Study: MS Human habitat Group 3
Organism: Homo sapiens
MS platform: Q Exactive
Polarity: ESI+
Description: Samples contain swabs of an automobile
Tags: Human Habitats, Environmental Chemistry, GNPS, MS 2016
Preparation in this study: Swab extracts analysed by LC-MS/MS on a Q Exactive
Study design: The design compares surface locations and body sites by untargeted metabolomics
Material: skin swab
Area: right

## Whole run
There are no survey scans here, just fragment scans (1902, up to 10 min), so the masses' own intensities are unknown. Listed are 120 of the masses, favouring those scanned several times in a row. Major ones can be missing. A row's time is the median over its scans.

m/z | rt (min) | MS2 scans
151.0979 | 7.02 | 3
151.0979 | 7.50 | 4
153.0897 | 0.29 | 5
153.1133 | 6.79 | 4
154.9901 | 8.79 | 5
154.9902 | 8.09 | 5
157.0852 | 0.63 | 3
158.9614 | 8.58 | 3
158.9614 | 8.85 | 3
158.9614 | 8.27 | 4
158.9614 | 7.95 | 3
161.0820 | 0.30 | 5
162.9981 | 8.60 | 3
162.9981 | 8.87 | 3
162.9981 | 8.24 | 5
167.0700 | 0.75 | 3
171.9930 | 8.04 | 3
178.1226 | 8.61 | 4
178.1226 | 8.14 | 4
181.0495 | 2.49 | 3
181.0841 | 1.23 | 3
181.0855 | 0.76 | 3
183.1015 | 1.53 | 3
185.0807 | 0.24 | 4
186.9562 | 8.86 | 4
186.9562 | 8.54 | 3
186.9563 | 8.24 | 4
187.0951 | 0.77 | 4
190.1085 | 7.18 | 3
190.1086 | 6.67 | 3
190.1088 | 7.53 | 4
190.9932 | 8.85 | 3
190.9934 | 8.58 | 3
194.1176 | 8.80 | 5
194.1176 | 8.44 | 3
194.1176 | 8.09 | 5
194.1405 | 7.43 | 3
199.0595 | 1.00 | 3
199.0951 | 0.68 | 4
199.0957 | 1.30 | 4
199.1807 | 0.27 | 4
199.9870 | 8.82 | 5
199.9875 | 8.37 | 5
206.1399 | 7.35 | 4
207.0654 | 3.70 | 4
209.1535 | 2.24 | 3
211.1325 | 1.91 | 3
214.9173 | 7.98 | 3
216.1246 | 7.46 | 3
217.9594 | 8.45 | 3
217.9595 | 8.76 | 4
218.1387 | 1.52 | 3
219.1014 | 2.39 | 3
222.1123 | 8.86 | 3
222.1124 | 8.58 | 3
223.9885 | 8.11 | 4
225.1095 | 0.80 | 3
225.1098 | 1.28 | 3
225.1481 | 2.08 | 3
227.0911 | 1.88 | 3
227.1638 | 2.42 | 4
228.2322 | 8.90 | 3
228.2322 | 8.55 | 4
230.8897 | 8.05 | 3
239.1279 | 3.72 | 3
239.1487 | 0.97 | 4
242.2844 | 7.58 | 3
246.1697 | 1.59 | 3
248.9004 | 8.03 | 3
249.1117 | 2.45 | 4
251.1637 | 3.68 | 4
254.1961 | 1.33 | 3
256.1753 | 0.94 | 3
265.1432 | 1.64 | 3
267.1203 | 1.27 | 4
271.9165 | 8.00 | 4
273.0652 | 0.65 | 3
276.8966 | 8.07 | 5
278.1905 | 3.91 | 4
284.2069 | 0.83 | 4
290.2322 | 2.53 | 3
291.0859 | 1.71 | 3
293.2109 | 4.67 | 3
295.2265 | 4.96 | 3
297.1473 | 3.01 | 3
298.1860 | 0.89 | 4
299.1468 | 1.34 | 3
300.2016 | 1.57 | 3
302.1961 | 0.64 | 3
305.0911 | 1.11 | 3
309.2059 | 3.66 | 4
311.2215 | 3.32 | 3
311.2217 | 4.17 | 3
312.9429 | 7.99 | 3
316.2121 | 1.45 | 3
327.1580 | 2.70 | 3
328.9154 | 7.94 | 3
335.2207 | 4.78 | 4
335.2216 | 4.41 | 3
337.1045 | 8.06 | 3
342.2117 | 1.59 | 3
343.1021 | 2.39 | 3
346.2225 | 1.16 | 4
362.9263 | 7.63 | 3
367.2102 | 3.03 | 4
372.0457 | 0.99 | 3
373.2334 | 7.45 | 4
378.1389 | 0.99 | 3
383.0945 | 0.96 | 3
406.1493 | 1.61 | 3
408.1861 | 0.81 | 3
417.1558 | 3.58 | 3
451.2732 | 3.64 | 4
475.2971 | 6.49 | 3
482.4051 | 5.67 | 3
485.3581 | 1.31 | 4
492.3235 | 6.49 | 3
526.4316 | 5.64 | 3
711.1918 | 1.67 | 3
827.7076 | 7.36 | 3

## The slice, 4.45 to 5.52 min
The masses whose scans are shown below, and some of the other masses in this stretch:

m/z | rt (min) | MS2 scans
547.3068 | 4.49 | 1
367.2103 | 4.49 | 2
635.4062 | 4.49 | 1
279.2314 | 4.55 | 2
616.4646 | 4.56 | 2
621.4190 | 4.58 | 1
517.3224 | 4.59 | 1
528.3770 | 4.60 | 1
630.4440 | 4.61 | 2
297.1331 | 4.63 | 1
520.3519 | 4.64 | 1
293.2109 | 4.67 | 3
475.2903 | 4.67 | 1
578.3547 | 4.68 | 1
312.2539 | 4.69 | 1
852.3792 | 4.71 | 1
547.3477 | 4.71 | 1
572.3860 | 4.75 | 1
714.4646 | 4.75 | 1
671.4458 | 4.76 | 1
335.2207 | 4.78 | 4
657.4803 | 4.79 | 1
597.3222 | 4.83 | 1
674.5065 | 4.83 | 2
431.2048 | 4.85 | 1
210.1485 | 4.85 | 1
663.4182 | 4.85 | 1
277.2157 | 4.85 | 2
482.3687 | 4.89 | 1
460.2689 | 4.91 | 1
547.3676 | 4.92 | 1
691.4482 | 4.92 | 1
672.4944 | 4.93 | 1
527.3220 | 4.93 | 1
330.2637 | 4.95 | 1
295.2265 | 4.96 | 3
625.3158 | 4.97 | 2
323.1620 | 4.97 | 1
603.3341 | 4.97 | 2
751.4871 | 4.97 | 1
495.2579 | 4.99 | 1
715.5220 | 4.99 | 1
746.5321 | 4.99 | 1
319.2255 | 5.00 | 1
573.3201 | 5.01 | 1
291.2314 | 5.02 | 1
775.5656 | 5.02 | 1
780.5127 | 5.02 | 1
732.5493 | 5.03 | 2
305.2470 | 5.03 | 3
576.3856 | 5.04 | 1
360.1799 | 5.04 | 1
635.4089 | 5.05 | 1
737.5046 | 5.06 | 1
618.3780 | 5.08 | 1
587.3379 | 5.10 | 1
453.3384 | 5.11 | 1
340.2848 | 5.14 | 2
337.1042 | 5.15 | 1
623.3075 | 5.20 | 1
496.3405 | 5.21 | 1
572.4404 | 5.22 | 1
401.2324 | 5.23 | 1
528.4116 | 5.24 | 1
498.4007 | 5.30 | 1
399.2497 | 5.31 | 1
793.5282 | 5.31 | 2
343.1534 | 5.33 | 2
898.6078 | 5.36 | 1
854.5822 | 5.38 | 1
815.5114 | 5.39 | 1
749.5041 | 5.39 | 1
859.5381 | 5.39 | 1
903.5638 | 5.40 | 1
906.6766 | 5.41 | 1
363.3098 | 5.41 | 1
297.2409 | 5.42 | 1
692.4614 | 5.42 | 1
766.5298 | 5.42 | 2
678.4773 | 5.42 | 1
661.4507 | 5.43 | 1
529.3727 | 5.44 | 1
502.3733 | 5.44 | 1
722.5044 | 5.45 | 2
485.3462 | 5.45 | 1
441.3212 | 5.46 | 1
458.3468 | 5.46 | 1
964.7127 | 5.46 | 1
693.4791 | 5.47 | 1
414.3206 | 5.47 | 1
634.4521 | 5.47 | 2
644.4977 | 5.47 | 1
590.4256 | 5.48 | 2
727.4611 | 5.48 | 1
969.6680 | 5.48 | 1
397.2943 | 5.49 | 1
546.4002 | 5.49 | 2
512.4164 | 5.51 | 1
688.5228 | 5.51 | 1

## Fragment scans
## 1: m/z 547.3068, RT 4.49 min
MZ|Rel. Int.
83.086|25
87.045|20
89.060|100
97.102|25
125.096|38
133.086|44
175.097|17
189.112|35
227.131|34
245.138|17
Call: Fragments: 125.096 C8H13O+, 89.060 C4H9O2+. Best ion formula, uncertain: C27H47O11+.

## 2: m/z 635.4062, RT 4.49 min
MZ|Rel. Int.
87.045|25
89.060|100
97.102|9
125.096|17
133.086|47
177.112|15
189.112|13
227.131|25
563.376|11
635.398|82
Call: Fragments with one fitting formula: 125.096 C8H13O+, 97.102 C7H13+, 89.060 C4H9O2+, 87.045 C4H7O2+. Commonly read as 89.060 (polyethylene glycol unit), though other structures fit.

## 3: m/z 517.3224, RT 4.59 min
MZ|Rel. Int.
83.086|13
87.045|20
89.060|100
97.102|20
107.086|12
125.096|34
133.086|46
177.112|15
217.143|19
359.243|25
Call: Tentative formulas, best first: C24H45N4O8+ 0.17. Fragments with one fitting formula: 125.096 C8H13O+, 97.102 C7H13+, 89.060 C4H9O2+, 87.045 C4H7O2+, 83.086 C6H11+. Commonly read as 89.060 (polyethylene glycol unit), though other structures fit.

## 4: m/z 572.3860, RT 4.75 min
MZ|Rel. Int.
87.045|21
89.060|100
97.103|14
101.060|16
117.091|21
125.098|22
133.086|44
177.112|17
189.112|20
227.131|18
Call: Fragments with one fitting formula: 117.091 C6H13O2+, 101.060 C5H9O2+, 89.060 C4H9O2+, 87.045 C4H7O2+. Commonly read as 89.060 (polyethylene glycol unit), though other structures fit.

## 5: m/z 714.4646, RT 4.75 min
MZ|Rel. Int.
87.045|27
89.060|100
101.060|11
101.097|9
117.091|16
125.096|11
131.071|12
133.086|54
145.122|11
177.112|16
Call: Tentative formulas, best first: C34H68NO14+ 0.35. Fragments with one fitting formula: 131.071 C6H11O3+, 117.091 C6H13O2+, 101.060 C5H9O2+, 89.060 C4H9O2+, 87.045 C4H7O2+. Commonly read as 89.060 (polyethylene glycol unit), though other structures fit.

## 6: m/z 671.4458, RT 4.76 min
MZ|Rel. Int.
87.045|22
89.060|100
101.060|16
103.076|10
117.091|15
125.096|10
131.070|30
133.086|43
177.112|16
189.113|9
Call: Tentative formulas, best first: C35H63N2O10+ 0.13. Fragments with one fitting formula: 131.070 C6H11O3+, 117.091 C6H13O2+, 101.060 C5H9O2+, 89.060 C4H9O2+, 87.045 C4H7O2+. Commonly read as 89.060 (polyethylene glycol unit), though other structures fit.

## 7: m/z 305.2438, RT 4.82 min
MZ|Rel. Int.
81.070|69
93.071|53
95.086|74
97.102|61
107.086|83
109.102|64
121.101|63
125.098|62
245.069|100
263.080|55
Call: Fragments with one fitting formula: 109.102 C8H13+, 97.102 C7H13+, 95.086 C7H11+, 81.070 C6H9+.

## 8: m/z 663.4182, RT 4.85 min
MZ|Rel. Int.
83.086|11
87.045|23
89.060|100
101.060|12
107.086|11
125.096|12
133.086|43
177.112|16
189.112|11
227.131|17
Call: Fragments with one fitting formula: 125.096 C8H13O+, 101.060 C5H9O2+, 89.060 C4H9O2+, 87.045 C4H7O2+, 83.086 C6H11+. Commonly read as 89.060 (polyethylene glycol unit), though other structures fit.

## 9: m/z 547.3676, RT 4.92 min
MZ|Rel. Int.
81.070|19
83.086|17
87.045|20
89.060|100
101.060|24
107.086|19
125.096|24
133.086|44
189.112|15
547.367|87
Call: Fragments with one fitting formula: 125.096 C8H13O+, 101.060 C5H9O2+, 89.060 C4H9O2+, 87.045 C4H7O2+, 81.070 C6H9+. Commonly read as 89.060 (polyethylene glycol unit), though other structures fit.

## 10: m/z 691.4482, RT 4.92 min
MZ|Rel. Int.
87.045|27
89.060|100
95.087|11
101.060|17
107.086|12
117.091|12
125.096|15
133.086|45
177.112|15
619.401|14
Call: Fragments with one fitting formula: 125.096 C8H13O+, 107.086 C8H11+, 101.060 C5H9O2+, 89.060 C4H9O2+, 87.045 C4H7O2+. Commonly read as 89.060 (polyethylene glycol unit), though other structures fit.

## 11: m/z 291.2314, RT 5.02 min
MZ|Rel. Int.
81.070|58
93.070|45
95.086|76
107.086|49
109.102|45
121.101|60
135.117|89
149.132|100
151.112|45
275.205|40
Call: Tentative formulas, best first: C19H31O2+ 0.64. Under C19H31O2+: peaks explained: 149.132 C11H17+, 135.117 C10H15+, 95.086 C7H11+.

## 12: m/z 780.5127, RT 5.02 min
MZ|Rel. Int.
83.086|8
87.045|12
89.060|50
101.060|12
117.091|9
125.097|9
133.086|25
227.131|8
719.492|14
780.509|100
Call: Fragments with one fitting formula: 125.097 C8H13O+, 117.091 C6H13O2+, 101.060 C5H9O2+, 89.060 C4H9O2+, 87.045 C4H7O2+. Commonly read as 89.060 (polyethylene glycol unit), though other structures fit.

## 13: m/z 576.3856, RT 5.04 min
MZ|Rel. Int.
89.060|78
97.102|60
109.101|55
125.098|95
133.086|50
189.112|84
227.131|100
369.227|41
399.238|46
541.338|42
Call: Fragments with one fitting formula: 109.101 C8H13+, 97.102 C7H13+, 89.060 C4H9O2+. Commonly read as 89.060 (polyethylene glycol unit), though other structures fit.

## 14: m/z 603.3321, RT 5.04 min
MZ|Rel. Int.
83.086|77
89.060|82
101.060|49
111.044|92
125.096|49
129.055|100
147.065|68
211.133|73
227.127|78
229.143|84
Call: Fragments with one fitting formula: 129.055 C6H9O3+, 111.044 C6H7O2+, 101.060 C5H9O2+, 89.060 C4H9O2+, 83.086 C6H11+. Commonly read as 89.060 (polyethylene glycol unit), though other structures fit.

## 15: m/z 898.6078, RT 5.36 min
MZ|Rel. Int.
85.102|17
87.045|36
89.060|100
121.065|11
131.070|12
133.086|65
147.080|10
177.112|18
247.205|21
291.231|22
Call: Fragment formulas: 291.231 C19H31O2+, 89.060 C4H9O2+, 87.045 C4H7O2+. Tentatively CCCCCCCCCc1ccc(OCCOCCOCCOCCOCCOCCOCCOCCOCCOCCOCCOCCOCCOCCOCCO)cc1 or a related isomer (C45H84O16, [M+NH4]+).
Ranked candidates for C45H84O16 [M+NH4]+:
CCCCCCCCCc1ccc(OCCOCCOCCOCCOCCOCCOCCOCCOCCOCCOCCOCCOCCOCCOCCO)cc1: 0.39
CCC(C)CCC(CC)c1ccc(OCCOCCOCCOCCOCCOCCOCCOCCOCCOCCOCCOCCOCCOCCOCCO)cc1: 0.04
not listed: 0.57

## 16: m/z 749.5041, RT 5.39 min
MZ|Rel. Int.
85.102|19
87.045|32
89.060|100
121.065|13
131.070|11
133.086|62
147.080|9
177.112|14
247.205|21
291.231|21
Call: Peaks explained: 291.231 C19H31O2+, 89.060 C4H9O2+, 87.045 C4H7O2+. Tentatively CCCCCCCCCc1ccc(OCCOCCOCCOCCOCCOCCOCCOCCOCCOCCOCCOCCO)cc1 or a related isomer (C39H72O13, [M+H]+). Class: Phenol ethers.
Ranked candidates for C39H72O13 [M+H]+:
CCCCCCCCCc1ccc(OCCOCCOCCOCCOCCOCCOCCOCCOCCOCCOCCOCCO)cc1: 0.38
not listed: 0.62

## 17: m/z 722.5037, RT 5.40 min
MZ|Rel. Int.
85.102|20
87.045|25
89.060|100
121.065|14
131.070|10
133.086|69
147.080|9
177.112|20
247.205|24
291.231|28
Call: Peaks explained: 291.231 C19H31O2+, 89.060 C4H9O2+. Tentatively CCCCCCCCCc1ccc(OCCOCCOCCOCCOCCOCCOCCOCCOCCOCCOCCO)cc1 or a related isomer (C37H68O12, [M+NH4]+).
Ranked candidates for C37H68O12 [M+NH4]+:
CCCCCCCCCc1ccc(OCCOCCOCCOCCOCCOCCOCCOCCOCCOCCOCCO)cc1: 0.37
CCCCCCC(C)(C)c1ccc(OCCOCCOCCOCCOCCOCCOCCOCCOCCOCCOCCO)cc1: 0.11
CCC(C)CCC(CC)c1ccc(OCCOCCOCCOCCOCCOCCOCCOCCOCCOCCOCCO)cc1: 0.06
not listed: 0.46

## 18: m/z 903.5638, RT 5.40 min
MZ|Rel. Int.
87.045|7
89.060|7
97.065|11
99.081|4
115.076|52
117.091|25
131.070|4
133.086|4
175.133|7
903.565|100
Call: Appears at about the same time as scan 15, and the two masses fit one molecule, C45H84O16, as [M+NH4]+ there and [M+Na]+ here. Tentatively CCCCCCCCCc1ccc(OCCOCCOCCOCCOCCOCCOCCOCCOCCOCCOCCOCCOCCOCCOCCO)cc1 or a related isomer (C45H84O16, [M+Na]+). This ion alone may not settle the call.

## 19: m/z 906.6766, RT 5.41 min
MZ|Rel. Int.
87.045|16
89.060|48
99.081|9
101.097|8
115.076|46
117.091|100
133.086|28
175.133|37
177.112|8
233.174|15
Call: Peaks explained: 117.091 C6H13O2+, 89.060 C4H9O2+. [M+NH4]+ of C45H92O16, probably CC(O)COC(C)COC(C)COC(C)COC(C)COC(C)COC(C)COC(C)COC(C)COC(C)COC(C)COC(C)COC(C)COC(C)COC(C)CO.
Ranked candidates for C45H92O16 [M+NH4]+:
CC(O)COC(C)COC(C)COC(C)COC(C)COC(C)COC(C)COC(C)COC(C)COC(C)COC(C)COC(C)COC(C)COC(C)COC(C)CO: 0.74
not listed: 0.26

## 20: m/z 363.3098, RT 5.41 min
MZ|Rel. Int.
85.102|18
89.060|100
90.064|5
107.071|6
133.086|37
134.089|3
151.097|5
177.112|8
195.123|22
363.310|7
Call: Fragments: 195.123 C8H19O5+, 151.097 C6H15O4+, 107.071 C4H11O3+, 85.102 C6H13+. Tentatively 3,6,9,12-Tetraoxatetracosan-1-ol, CCCCCCCCCCCCOCCOCCOCCOCCO or a related isomer (C20H42O5, [M+H]+).
Ranked candidates for C20H42O5 [M+H]+:
3,6,9,12-Tetraoxatetracosan-1-ol, CCCCCCCCCCCCOCCOCCOCCOCCO: 0.30
2-[2-[2-[2-(3-methylundecoxy)ethoxy]ethoxy]ethoxy]ethanol, CCCCCCCCC(C)CCOCCOCCOCCOCCO: 0.03
not listed: 0.67

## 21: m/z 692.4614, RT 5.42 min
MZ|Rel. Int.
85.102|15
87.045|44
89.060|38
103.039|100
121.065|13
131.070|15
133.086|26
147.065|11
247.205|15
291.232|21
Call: Assigned ions: 291.232 C19H31O2+, 131.070 C6H11O3+, 103.039 C4H7O3+, 89.060 C4H9O2+, 87.045 C4H7O2+, 85.102 C6H13+. Tentatively CCCCCCCCCc1ccc(OCCOCCOCCOCCOCCOCCOCCOCCOCCOCC(=O)O)cc1 or a related isomer (C35H62O12, [M+NH4]+).
Ranked candidates for C35H62O12 [M+NH4]+:
CCCCCCCCCc1ccc(OCCOCCOCCOCCOCCOCCOCCOCCOCCOCC(=O)O)cc1: 0.27
CCC(C)CCC(CC)c1ccc(OCCOCCOCCOCCOCCOCCOCCOCCOCCOCC(=O)O)cc1: 0.03
not listed: 0.70

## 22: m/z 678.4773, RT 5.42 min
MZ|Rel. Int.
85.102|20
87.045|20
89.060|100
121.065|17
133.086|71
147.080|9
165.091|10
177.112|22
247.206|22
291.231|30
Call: Assigned product ions: 291.231 C19H31O2+, 247.206 C17H27O+, 177.112 C8H17O4+, 89.060 C4H9O2+, 87.045 C4H7O2+, 85.102 C6H13+. Tentatively CCCCCCCCCc1ccc(OCCOCCOCCOCCOCCOCCOCCOCCOCCOCCO)cc1 or a related isomer (C35H64O11, [M+NH4]+).
Ranked candidates for C35H64O11 [M+NH4]+:
CCCCCCCCCc1ccc(OCCOCCOCCOCCOCCOCCOCCOCCOCCOCCO)cc1: 0.18
CCCCCCC(C)(C)c1ccc(OCCOCCOCCOCCOCCOCCOCCOCCOCCOCCO)cc1: 0.14
CC(C)CC(C)CC(C)c1ccc(OCCOCCOCCOCCOCCOCCOCCOCCOCCOCCO)cc1: 0.06
not listed: 0.62

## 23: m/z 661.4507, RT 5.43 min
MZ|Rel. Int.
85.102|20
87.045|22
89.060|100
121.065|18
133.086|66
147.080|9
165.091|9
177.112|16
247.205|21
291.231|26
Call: Comes out with scan 22, and together they fit one molecule, C35H64O11, as [M+NH4]+ there and [M+H]+ here. Assigned ions: 291.231 C19H31O2+, 247.205 C17H27O+, 89.060 C4H9O2+, 87.045 C4H7O2+. Tentatively CCCCCCCCCc1ccc(OCCOCCOCCOCCOCCOCCOCCOCCOCCOCCO)cc1 or a related isomer (C35H64O11, [M+H]+).
Ranked candidates for C35H64O11 [M+H]+:
CCCCCCCCCc1ccc(OCCOCCOCCOCCOCCOCCOCCOCCOCCOCCO)cc1: 0.28
CC(C)C(C)CC(C)(C)c1ccc(OCCOCCOCCOCCOCCOCCOCCOCCOCCOCCO)cc1: 0.07
CCCCCCC(C)(C)c1ccc(OCCOCCOCCOCCOCCOCCOCCOCCOCCOCCO)cc1: 0.03
CCC(C)CCC(CC)c1ccc(OCCOCCOCCOCCOCCOCCOCCOCCOCCOCCO)cc1: 0.03
CC(C)CCCCCCc1ccc(OCCOCCOCCOCCOCCOCCOCCOCCOCCOCCO)cc1: 0.03
not listed: 0.56

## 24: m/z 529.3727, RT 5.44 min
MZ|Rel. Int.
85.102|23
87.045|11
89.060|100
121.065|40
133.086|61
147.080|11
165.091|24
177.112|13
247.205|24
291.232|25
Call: Fragments: 291.232 C19H31O2+, 247.205 C17H27O+, 121.065 C8H9O+. C29H53O8+; most likely C29H52O8 as [M+H]+. No structure assigned.
Ranked candidates for C29H52O8 [M+H]+:
CCCCCCCCCc1ccc(OCCOCCOCCOCCOCCOCCOCCO)cc1: 0.22
CCCCCCC(C)(C)c1ccc(OCCOCCOCCOCCOCCOCCOCCO)cc1: 0.15
not listed: 0.63

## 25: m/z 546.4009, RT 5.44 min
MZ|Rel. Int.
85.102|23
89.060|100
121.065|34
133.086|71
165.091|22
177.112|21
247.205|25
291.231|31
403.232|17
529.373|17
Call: Appears at about the same time as scan 24, and together they fit one molecule, C29H52O8, as [M+H]+ there and [M+NH4]+ here. Assigned product ions: 291.231 C19H31O2+, 247.205 C17H27O+, 121.065 C8H9O+, 85.102 C6H13+. Tentatively CCCCCCCCCc1ccc(OCCOCCOCCOCCOCCOCCOCCO)cc1 or a related isomer (C29H52O8, [M+NH4]+).
Ranked candidates for C29H52O8 [M+NH4]+:
CCCCCCCCCc1ccc(OCCOCCOCCOCCOCCOCCOCCO)cc1: 0.22
CCCCCCC(C)(C)c1ccc(OCCOCCOCCOCCOCCOCCOCCO)cc1: 0.18
not listed: 0.60

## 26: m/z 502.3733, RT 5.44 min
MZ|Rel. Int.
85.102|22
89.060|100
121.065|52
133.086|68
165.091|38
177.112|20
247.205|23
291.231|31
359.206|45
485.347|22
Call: C27H52NO7+; most likely C27H48O7 as [M+NH4]+. No structure assigned.
Ranked candidates for C27H48O7 [M+NH4]+:
CCCCCCC(C)(C)c1ccc(OCCOCCOCCOCCOCCOCCO)cc1: 0.21
CCCCCCCCCc1ccc(OCCOCCOCCOCCOCCOCCO)cc1: 0.14
not listed: 0.65

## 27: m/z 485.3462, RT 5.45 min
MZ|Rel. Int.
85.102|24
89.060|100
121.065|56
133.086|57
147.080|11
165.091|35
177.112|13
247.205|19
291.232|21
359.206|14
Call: Elutes with scan 26, and the two masses fit one molecule, C27H48O7, as [M+NH4]+ there and [M+H]+ here. Fragment formulas: 165.091 C10H13O2+, 121.065 C8H9O+, 85.102 C6H13+. Tentatively CCCCCCCCCc1ccc(OCCOCCOCCOCCOCCOCCO)cc1 or a related isomer (C27H48O7, [M+H]+).
Ranked candidates for C27H48O7 [M+H]+:
CCCCCCCCCc1ccc(OCCOCCOCCOCCOCCOCCO)cc1: 0.12
CCCCCCC(C)(C)c1ccc(OCCOCCOCCOCCOCCOCCO)cc1: 0.12
not listed: 0.76

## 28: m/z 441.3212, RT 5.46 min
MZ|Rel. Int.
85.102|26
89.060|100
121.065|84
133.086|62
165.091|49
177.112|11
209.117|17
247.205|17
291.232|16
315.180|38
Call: Assigned ions: 315.180 C16H27O6+, 165.091 C10H13O2+, 121.065 C8H9O+. C25H45O6+; most likely C25H44O6 as [M+H]+. No structure assigned.
Ranked candidates for C25H44O6 [M+H]+:
CCCCCCC(C)(C)c1ccc(OCCOCCOCCOCCOCCO)cc1: 0.23
CCCCCCCCCc1ccc(OCCOCCOCCOCCOCCO)cc1: 0.22
not listed: 0.55

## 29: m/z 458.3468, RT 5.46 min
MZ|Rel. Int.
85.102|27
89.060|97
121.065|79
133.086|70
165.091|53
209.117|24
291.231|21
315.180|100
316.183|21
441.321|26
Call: Comes out with scan 28, and the two masses fit one molecule, C25H44O6, as [M+H]+ there and [M+NH4]+ here. So this ion is probably C25H48NO6+.
Ranked candidates for C25H44O6 [M+NH4]+:
CCCCCCC(C)(C)c1ccc(OCCOCCOCCOCCOCCO)cc1: 0.28
CCCCCCCCCc1ccc(OCCOCCOCCOCCOCCO)cc1: 0.14
not listed: 0.58

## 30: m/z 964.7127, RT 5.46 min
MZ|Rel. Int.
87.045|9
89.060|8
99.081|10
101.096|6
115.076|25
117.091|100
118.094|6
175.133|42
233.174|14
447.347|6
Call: Assigned ions: 233.174 C12H25O4+, 175.133 C9H19O3+, 117.091 C6H13O2+, 115.076 C6H11O2+. [M+NH4]+ of C48H98O17, probably CC(O)COC(C)COC(C)COC(C)COC(C)COC(C)COC(C)COC(C)COC(C)COC(C)COC(C)COC(C)COC(C)COC(C)COC(C)COC(C)CO. Class: Organooxygen compounds.
Ranked candidates for C48H98O17 [M+NH4]+:
CC(O)COC(C)COC(C)COC(C)COC(C)COC(C)COC(C)COC(C)COC(C)COC(C)COC(C)COC(C)COC(C)COC(C)COC(C)COC(C)CO: 0.74
not listed: 0.26

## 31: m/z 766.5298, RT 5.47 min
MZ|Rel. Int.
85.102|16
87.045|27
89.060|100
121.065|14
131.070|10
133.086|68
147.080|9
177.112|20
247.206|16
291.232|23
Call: Comes out with scan 16, and together they fit one molecule, C39H72O13, as [M+H]+ there and [M+NH4]+ here. Peaks explained: 89.060 C4H9O2+, 87.045 C4H7O2+. Tentatively CCCCCCCCCc1ccc(OCCOCCOCCOCCOCCOCCOCCOCCOCCOCCOCCOCCO)cc1 or a related isomer (C39H72O13, [M+NH4]+).
Ranked candidates for C39H72O13 [M+NH4]+:
CCCCCCCCCc1ccc(OCCOCCOCCOCCOCCOCCOCCOCCOCCOCCOCCOCCO)cc1: 0.33
CCCCCCC(C)(C)c1ccc(OCCOCCOCCOCCOCCOCCOCCOCCOCCOCCOCCOCCO)cc1: 0.04
not listed: 0.63

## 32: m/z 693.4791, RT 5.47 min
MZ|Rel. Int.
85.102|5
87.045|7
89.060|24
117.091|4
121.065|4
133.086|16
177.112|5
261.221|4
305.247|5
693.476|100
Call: Best ion formula, uncertain: C34H70NaO12+. This ion alone may not settle the call.

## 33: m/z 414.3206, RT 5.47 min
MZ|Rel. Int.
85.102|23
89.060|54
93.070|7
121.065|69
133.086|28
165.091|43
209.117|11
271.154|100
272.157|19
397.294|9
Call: Peaks explained: 271.154 C14H23O5+, 121.065 C8H9O+. Tentatively nonoxynol 4, CCCCCCCCCc1ccc(OCCOCCOCCOCCO)cc1 or a related isomer (C23H40O5, [M+NH4]+).

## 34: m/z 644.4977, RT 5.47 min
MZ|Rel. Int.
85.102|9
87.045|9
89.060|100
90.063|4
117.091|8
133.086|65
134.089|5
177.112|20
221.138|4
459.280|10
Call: Assigned ions: 459.280 C20H43O11+, 177.112 C8H17O4+, 89.060 C4H9O2+. C32H70NO11+; most likely C32H66O11 as [M+NH4]+. No structure assigned.
Ranked candidates for C32H66O11 [M+NH4]+:
CCCCCCCCCCCCOCCOCCOCCOCCOCCOCCOCCOCCOCCOCCO: 0.37
CC(C)CC(C)CC(CC(C)C)OCCOCCOCCOCCOCCOCCOCCOCCOCCOCCO: 0.06
CCCCCCCCCCC(C)OCCOCCOCCOCCOCCOCCOCCOCCOCCOCCO (in silico): 0.04
not listed: 0.53

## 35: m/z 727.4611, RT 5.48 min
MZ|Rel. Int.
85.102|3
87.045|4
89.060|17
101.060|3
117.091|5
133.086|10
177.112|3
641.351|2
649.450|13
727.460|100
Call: Appears at about the same time as scan 17, and the two masses fit one molecule, C37H68O12, as [M+NH4]+ there and [M+Na]+ here. Tentatively CCCCCCCCCc1ccc(OCCOCCOCCOCCOCCOCCOCCOCCOCCOCCOCCO)cc1 or a related isomer (C37H68O12, [M+Na]+). This ion alone may not settle the call.

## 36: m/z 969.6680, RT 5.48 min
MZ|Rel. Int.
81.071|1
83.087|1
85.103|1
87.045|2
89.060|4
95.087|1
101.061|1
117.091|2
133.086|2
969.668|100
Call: Appears at about the same time as scan 30, and together they fit one molecule, C48H98O17, as [M+NH4]+ there and [M+Na]+ here. [M+Na]+ of C48H98O17, probably CC(O)COC(C)COC(C)COC(C)COC(C)COC(C)COC(C)COC(C)COC(C)COC(C)COC(C)COC(C)COC(C)COC(C)COC(C)COC(C)CO. Class: Organooxygen compounds. This ion alone may not settle the call.

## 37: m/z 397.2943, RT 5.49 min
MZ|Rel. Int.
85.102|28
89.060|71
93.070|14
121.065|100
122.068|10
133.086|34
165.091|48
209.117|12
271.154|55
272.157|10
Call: Comes out with scan 33, and the two masses fit one molecule, C23H40O5, as [M+NH4]+ there and [M+H]+ here. So this ion is probably C23H41O5+.
Ranked candidates for C23H40O5 [M+H]+:
CCCCCCC(C)(C)c1ccc(OCCOCCOCCOCCO)cc1: 0.25
nonoxynol 4, CCCCCCCCCc1ccc(OCCOCCOCCOCCO)cc1: 0.19
not listed: 0.56

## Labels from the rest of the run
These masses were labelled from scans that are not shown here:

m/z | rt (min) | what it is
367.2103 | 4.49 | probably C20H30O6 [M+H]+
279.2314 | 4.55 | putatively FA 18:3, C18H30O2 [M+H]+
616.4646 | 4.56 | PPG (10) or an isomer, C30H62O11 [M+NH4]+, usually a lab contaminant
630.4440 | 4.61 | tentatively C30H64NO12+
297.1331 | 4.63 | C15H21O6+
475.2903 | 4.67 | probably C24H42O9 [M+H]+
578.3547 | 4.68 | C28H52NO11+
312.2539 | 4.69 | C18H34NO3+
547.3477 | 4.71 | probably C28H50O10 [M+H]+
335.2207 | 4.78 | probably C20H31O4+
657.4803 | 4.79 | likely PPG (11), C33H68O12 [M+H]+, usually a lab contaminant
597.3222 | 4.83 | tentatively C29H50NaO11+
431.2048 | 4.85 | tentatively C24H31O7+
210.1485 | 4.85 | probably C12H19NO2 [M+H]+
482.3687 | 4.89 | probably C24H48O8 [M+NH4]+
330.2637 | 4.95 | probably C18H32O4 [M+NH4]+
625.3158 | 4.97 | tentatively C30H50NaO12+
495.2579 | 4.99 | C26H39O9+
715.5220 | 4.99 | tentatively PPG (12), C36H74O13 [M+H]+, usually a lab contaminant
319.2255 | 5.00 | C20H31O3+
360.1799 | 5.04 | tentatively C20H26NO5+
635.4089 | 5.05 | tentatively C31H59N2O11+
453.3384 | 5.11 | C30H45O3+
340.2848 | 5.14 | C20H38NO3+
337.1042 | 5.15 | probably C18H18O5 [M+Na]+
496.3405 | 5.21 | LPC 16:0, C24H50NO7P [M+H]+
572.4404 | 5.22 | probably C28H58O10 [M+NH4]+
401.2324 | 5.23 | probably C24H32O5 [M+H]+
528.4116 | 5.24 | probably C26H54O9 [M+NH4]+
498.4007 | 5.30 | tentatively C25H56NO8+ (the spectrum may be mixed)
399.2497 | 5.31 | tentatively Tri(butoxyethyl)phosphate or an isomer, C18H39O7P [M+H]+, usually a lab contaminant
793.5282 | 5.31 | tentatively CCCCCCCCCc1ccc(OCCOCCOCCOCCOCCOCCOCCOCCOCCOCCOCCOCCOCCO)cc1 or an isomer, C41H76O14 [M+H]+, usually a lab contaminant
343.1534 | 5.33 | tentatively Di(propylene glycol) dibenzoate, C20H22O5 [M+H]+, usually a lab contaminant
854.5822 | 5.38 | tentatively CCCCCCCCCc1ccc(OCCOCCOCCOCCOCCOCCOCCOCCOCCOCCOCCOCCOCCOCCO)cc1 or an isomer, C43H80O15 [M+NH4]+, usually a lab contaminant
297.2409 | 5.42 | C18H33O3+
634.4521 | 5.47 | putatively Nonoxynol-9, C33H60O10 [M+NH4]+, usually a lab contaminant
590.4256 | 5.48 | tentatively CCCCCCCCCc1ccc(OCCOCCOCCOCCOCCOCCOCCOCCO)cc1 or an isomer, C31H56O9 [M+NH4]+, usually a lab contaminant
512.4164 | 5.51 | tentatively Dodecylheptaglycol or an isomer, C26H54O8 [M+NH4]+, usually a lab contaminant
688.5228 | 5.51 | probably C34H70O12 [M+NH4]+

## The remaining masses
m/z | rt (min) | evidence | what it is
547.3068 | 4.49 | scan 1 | tentatively C27H47O11+
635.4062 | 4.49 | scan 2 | unknown
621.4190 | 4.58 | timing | probably [M+Na]+ of the molecule that gives 616.4646 (PPG (10) or an isomer), usually a lab contaminant
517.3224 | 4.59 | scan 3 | unknown
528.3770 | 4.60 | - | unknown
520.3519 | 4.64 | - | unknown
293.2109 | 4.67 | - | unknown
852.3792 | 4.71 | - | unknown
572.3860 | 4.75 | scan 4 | unknown
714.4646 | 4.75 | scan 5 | unknown
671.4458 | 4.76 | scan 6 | unknown
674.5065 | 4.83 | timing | probably [M+NH4]+ of the molecule that gives 657.4803 (likely PPG (11)), usually a lab contaminant
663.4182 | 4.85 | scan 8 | unknown
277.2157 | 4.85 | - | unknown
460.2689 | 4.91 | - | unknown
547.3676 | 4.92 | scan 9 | unknown
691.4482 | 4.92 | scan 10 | unknown
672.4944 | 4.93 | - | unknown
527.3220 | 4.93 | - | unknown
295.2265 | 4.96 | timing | probably [M+H-H2O]+ of the molecule that gives 330.2637 (C18H32O4)
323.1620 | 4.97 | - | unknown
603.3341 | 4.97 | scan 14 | unknown
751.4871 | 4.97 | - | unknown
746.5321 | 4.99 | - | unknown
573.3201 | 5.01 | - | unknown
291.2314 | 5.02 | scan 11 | unknown
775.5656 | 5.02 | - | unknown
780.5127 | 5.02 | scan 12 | unknown
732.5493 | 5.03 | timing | probably [M+NH4]+ of the molecule that gives 715.5220 (tentatively PPG (12)), usually a lab contaminant
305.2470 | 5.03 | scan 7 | unknown
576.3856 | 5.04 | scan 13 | unknown
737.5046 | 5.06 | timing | probably [M+Na]+ of the molecule that gives 715.5220 (tentatively PPG (12)), usually a lab contaminant
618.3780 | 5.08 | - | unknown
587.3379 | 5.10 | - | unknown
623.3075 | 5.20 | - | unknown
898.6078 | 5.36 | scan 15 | tentatively CCCCCCCCCc1ccc(OCCOCCOCCOCCOCCOCCOCCOCCOCCOCCOCCOCCOCCOCCOCCO)cc1 or an isomer, C45H84O16 [M+NH4]+, usually a lab contaminant
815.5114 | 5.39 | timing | probably [M+Na]+ of the molecule that gives 793.5282 (C41H76O14), usually a lab contaminant
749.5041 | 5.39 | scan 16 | tentatively CCCCCCCCCc1ccc(OCCOCCOCCOCCOCCOCCOCCOCCOCCOCCOCCOCCO)cc1 or an isomer, C39H72O13 [M+H]+, usually a lab contaminant
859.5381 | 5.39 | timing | probably [M+Na]+ of the molecule that gives 854.5822 (C43H80O15), usually a lab contaminant
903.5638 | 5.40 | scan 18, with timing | probably [M+Na]+ of the molecule that gives 898.6078 (C45H84O16), usually a lab contaminant
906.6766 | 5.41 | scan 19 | likely CC(O)COC(C)COC(C)COC(C)COC(C)COC(C)COC(C)COC(C)COC(C)COC(C)COC(C)COC(C)COC(C)COC(C)COC(C)CO, C45H92O16 [M+NH4]+, usually a lab contaminant
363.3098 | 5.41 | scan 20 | tentatively 3,6,9,12-Tetraoxatetracosan-1-ol or an isomer, C20H42O5 [M+H]+, usually a lab contaminant
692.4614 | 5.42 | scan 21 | tentatively CCCCCCCCCc1ccc(OCCOCCOCCOCCOCCOCCOCCOCCOCCOCC(=O)O)cc1 or an isomer, C35H62O12 [M+NH4]+, usually a lab contaminant
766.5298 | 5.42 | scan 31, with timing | probably [M+NH4]+ of the molecule that gives 749.5041 (C39H72O13), usually a lab contaminant
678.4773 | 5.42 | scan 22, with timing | probably [M+NH4]+ of the molecule that gives 661.4507 (C35H64O11), usually a lab contaminant
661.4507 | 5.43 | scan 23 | tentatively CCCCCCCCCc1ccc(OCCOCCOCCOCCOCCOCCOCCOCCOCCOCCO)cc1 or an isomer, C35H64O11 [M+H]+, usually a lab contaminant
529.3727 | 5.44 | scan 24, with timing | probably [M+H]+ of the molecule that gives 546.4002 (tentatively CCCCCCCCCc1ccc(OCCOCCOCCOCCOCCOCCOCCO)cc1 or an isomer), usually a lab contaminant
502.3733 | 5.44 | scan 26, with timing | probably [M+NH4]+ of the molecule that gives 485.3462 (tentatively CCCCCCCCCc1ccc(OCCOCCOCCOCCOCCOCCO)cc1 or an isomer), usually a lab contaminant
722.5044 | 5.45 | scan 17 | tentatively CCCCCCCCCc1ccc(OCCOCCOCCOCCOCCOCCOCCOCCOCCOCCOCCO)cc1 or an isomer, C37H68O12 [M+NH4]+, usually a lab contaminant
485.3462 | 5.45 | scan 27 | tentatively CCCCCCCCCc1ccc(OCCOCCOCCOCCOCCOCCO)cc1 or an isomer, C27H48O7 [M+H]+, usually a lab contaminant
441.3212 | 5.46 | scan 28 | probably C25H44O6 [M+H]+, in a PEG-type series, so probably a contaminant
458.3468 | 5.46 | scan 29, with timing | probably [M+NH4]+ of the molecule that gives 441.3212 (C25H44O6), in a PEG-type series, so probably a contaminant
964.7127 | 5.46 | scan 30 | likely CC(O)COC(C)COC(C)COC(C)COC(C)COC(C)COC(C)COC(C)COC(C)COC(C)COC(C)COC(C)COC(C)COC(C)COC(C)COC(C)CO, C48H98O17 [M+NH4]+, usually a lab contaminant
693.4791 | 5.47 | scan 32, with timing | probably [M+Na]+ of the molecule that gives 688.5228 (C34H70O12)
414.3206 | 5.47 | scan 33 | tentatively nonoxynol 4 or an isomer, C23H40O5 [M+NH4]+, usually a lab contaminant
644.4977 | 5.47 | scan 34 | probably C32H66O11 [M+NH4]+
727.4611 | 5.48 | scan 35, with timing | probably [M+Na]+ of the molecule that gives 722.5044 (C37H68O12), usually a lab contaminant
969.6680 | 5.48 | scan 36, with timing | probably [M+Na]+ of the molecule that gives 964.7127 (C48H98O17), usually a lab contaminant
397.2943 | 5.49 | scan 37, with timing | probably [M+H]+ of the molecule that gives 414.3206 (tentatively nonoxynol 4 or an isomer), usually a lab contaminant
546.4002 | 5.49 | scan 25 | tentatively CCCCCCCCCc1ccc(OCCOCCOCCOCCOCCOCCOCCO)cc1 or an isomer, C29H52O8 [M+NH4]+, usually a lab contaminant

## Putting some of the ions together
- At 4.56 min, 2 masses probably come from one molecule, PPG (10) or an isomer (C30H62O11), usually a lab contaminant: 616.4646 [M+NH4]+ and 621.4190 [M+Na]+.
- At 4.79 min, 2 masses probably come from one molecule, likely PPG (11) (C33H68O12), usually a lab contaminant: 657.4803 [M+H]+ and 674.5065 [M+NH4]+.
- At 4.95 min, 2 masses probably come from one molecule, C18H32O4: 330.2637 [M+NH4]+ and 295.2265 [M+H-H2O]+.
- At 4.99 min, 3 masses probably come from one molecule, tentatively PPG (12) (C36H74O13), usually a lab contaminant: 715.5220 [M+H]+, 737.5046 [M+Na]+ and 732.5493 [M+NH4]+.
- At 5.31 min, 2 masses probably come from one molecule, tentatively CCCCCCCCCc1ccc(OCCOCCOCCOCCOCCOCCOCCOCCOCCOCCOCCOCCOCCO)cc1 or an isomer (C41H76O14), usually a lab contaminant: 793.5282 [M+H]+ and 815.5114 [M+Na]+.
- At 5.36 min, 2 masses probably come from one molecule, tentatively CCCCCCCCCc1ccc(OCCOCCOCCOCCOCCOCCOCCOCCOCCOCCOCCOCCOCCOCCOCCO)cc1 or an isomer (C45H84O16), usually a lab contaminant: 898.6078 [M+NH4]+ and 903.5638 [M+Na]+.
- At 5.38 min, 2 masses probably come from one molecule, tentatively CCCCCCCCCc1ccc(OCCOCCOCCOCCOCCOCCOCCOCCOCCOCCOCCOCCOCCOCCO)cc1 or an isomer (C43H80O15), usually a lab contaminant: 854.5822 [M+NH4]+ and 859.5381 [M+Na]+.
- At 5.39 min, 2 masses probably come from one molecule, tentatively CCCCCCCCCc1ccc(OCCOCCOCCOCCOCCOCCOCCOCCOCCOCCOCCOCCO)cc1 or an isomer (C39H72O13), usually a lab contaminant: 749.5041 [M+H]+ and 766.5298 [M+NH4]+.
- At 5.43 min, 2 masses probably come from one molecule, tentatively CCCCCCCCCc1ccc(OCCOCCOCCOCCOCCOCCOCCOCCOCCOCCO)cc1 or an isomer (C35H64O11), usually a lab contaminant: 661.4507 [M+H]+ and 678.4773 [M+NH4]+.
- At 5.45 min, 2 masses probably come from one molecule, tentatively CCCCCCCCCc1ccc(OCCOCCOCCOCCOCCOCCOCCOCCOCCOCCOCCO)cc1 or an isomer (C37H68O12), usually a lab contaminant: 722.5044 [M+NH4]+ and 727.4611 [M+Na]+.
- At 5.45 min, 2 masses probably come from one molecule, tentatively CCCCCCCCCc1ccc(OCCOCCOCCOCCOCCOCCO)cc1 or an isomer (C27H48O7), usually a lab contaminant: 485.3462 [M+H]+ and 502.3733 [M+NH4]+.
- At 5.46 min, 2 masses probably come from one molecule, C25H44O6, in a PEG-type series, so probably a contaminant: 441.3212 [M+H]+ and 458.3468 [M+NH4]+.
- At 5.46 min, 2 masses probably come from one molecule, likely CC(O)COC(C)COC(C)COC(C)COC(C)COC(C)COC(C)COC(C)COC(C)COC(C)COC(C)COC(C)COC(C)COC(C)COC(C)COC(C)CO (C48H98O17), usually a lab contaminant: 964.7127 [M+NH4]+ and 969.6680 [M+Na]+.
- At 5.47 min, 2 masses probably come from one molecule, tentatively nonoxynol 4 or an isomer (C23H40O5), usually a lab contaminant: 414.3206 [M+NH4]+ and 397.2943 [M+H]+.
- At 5.49 min, 2 masses probably come from one molecule, tentatively CCCCCCCCCc1ccc(OCCOCCOCCOCCOCCOCCOCCO)cc1 or an isomer (C29H52O8), usually a lab contaminant: 546.4002 [M+NH4]+ and 529.3727 [M+H]+.
- At 5.51 min, 2 masses probably come from one molecule, C34H70O12: 688.5228 [M+NH4]+ and 693.4791 [M+Na]+.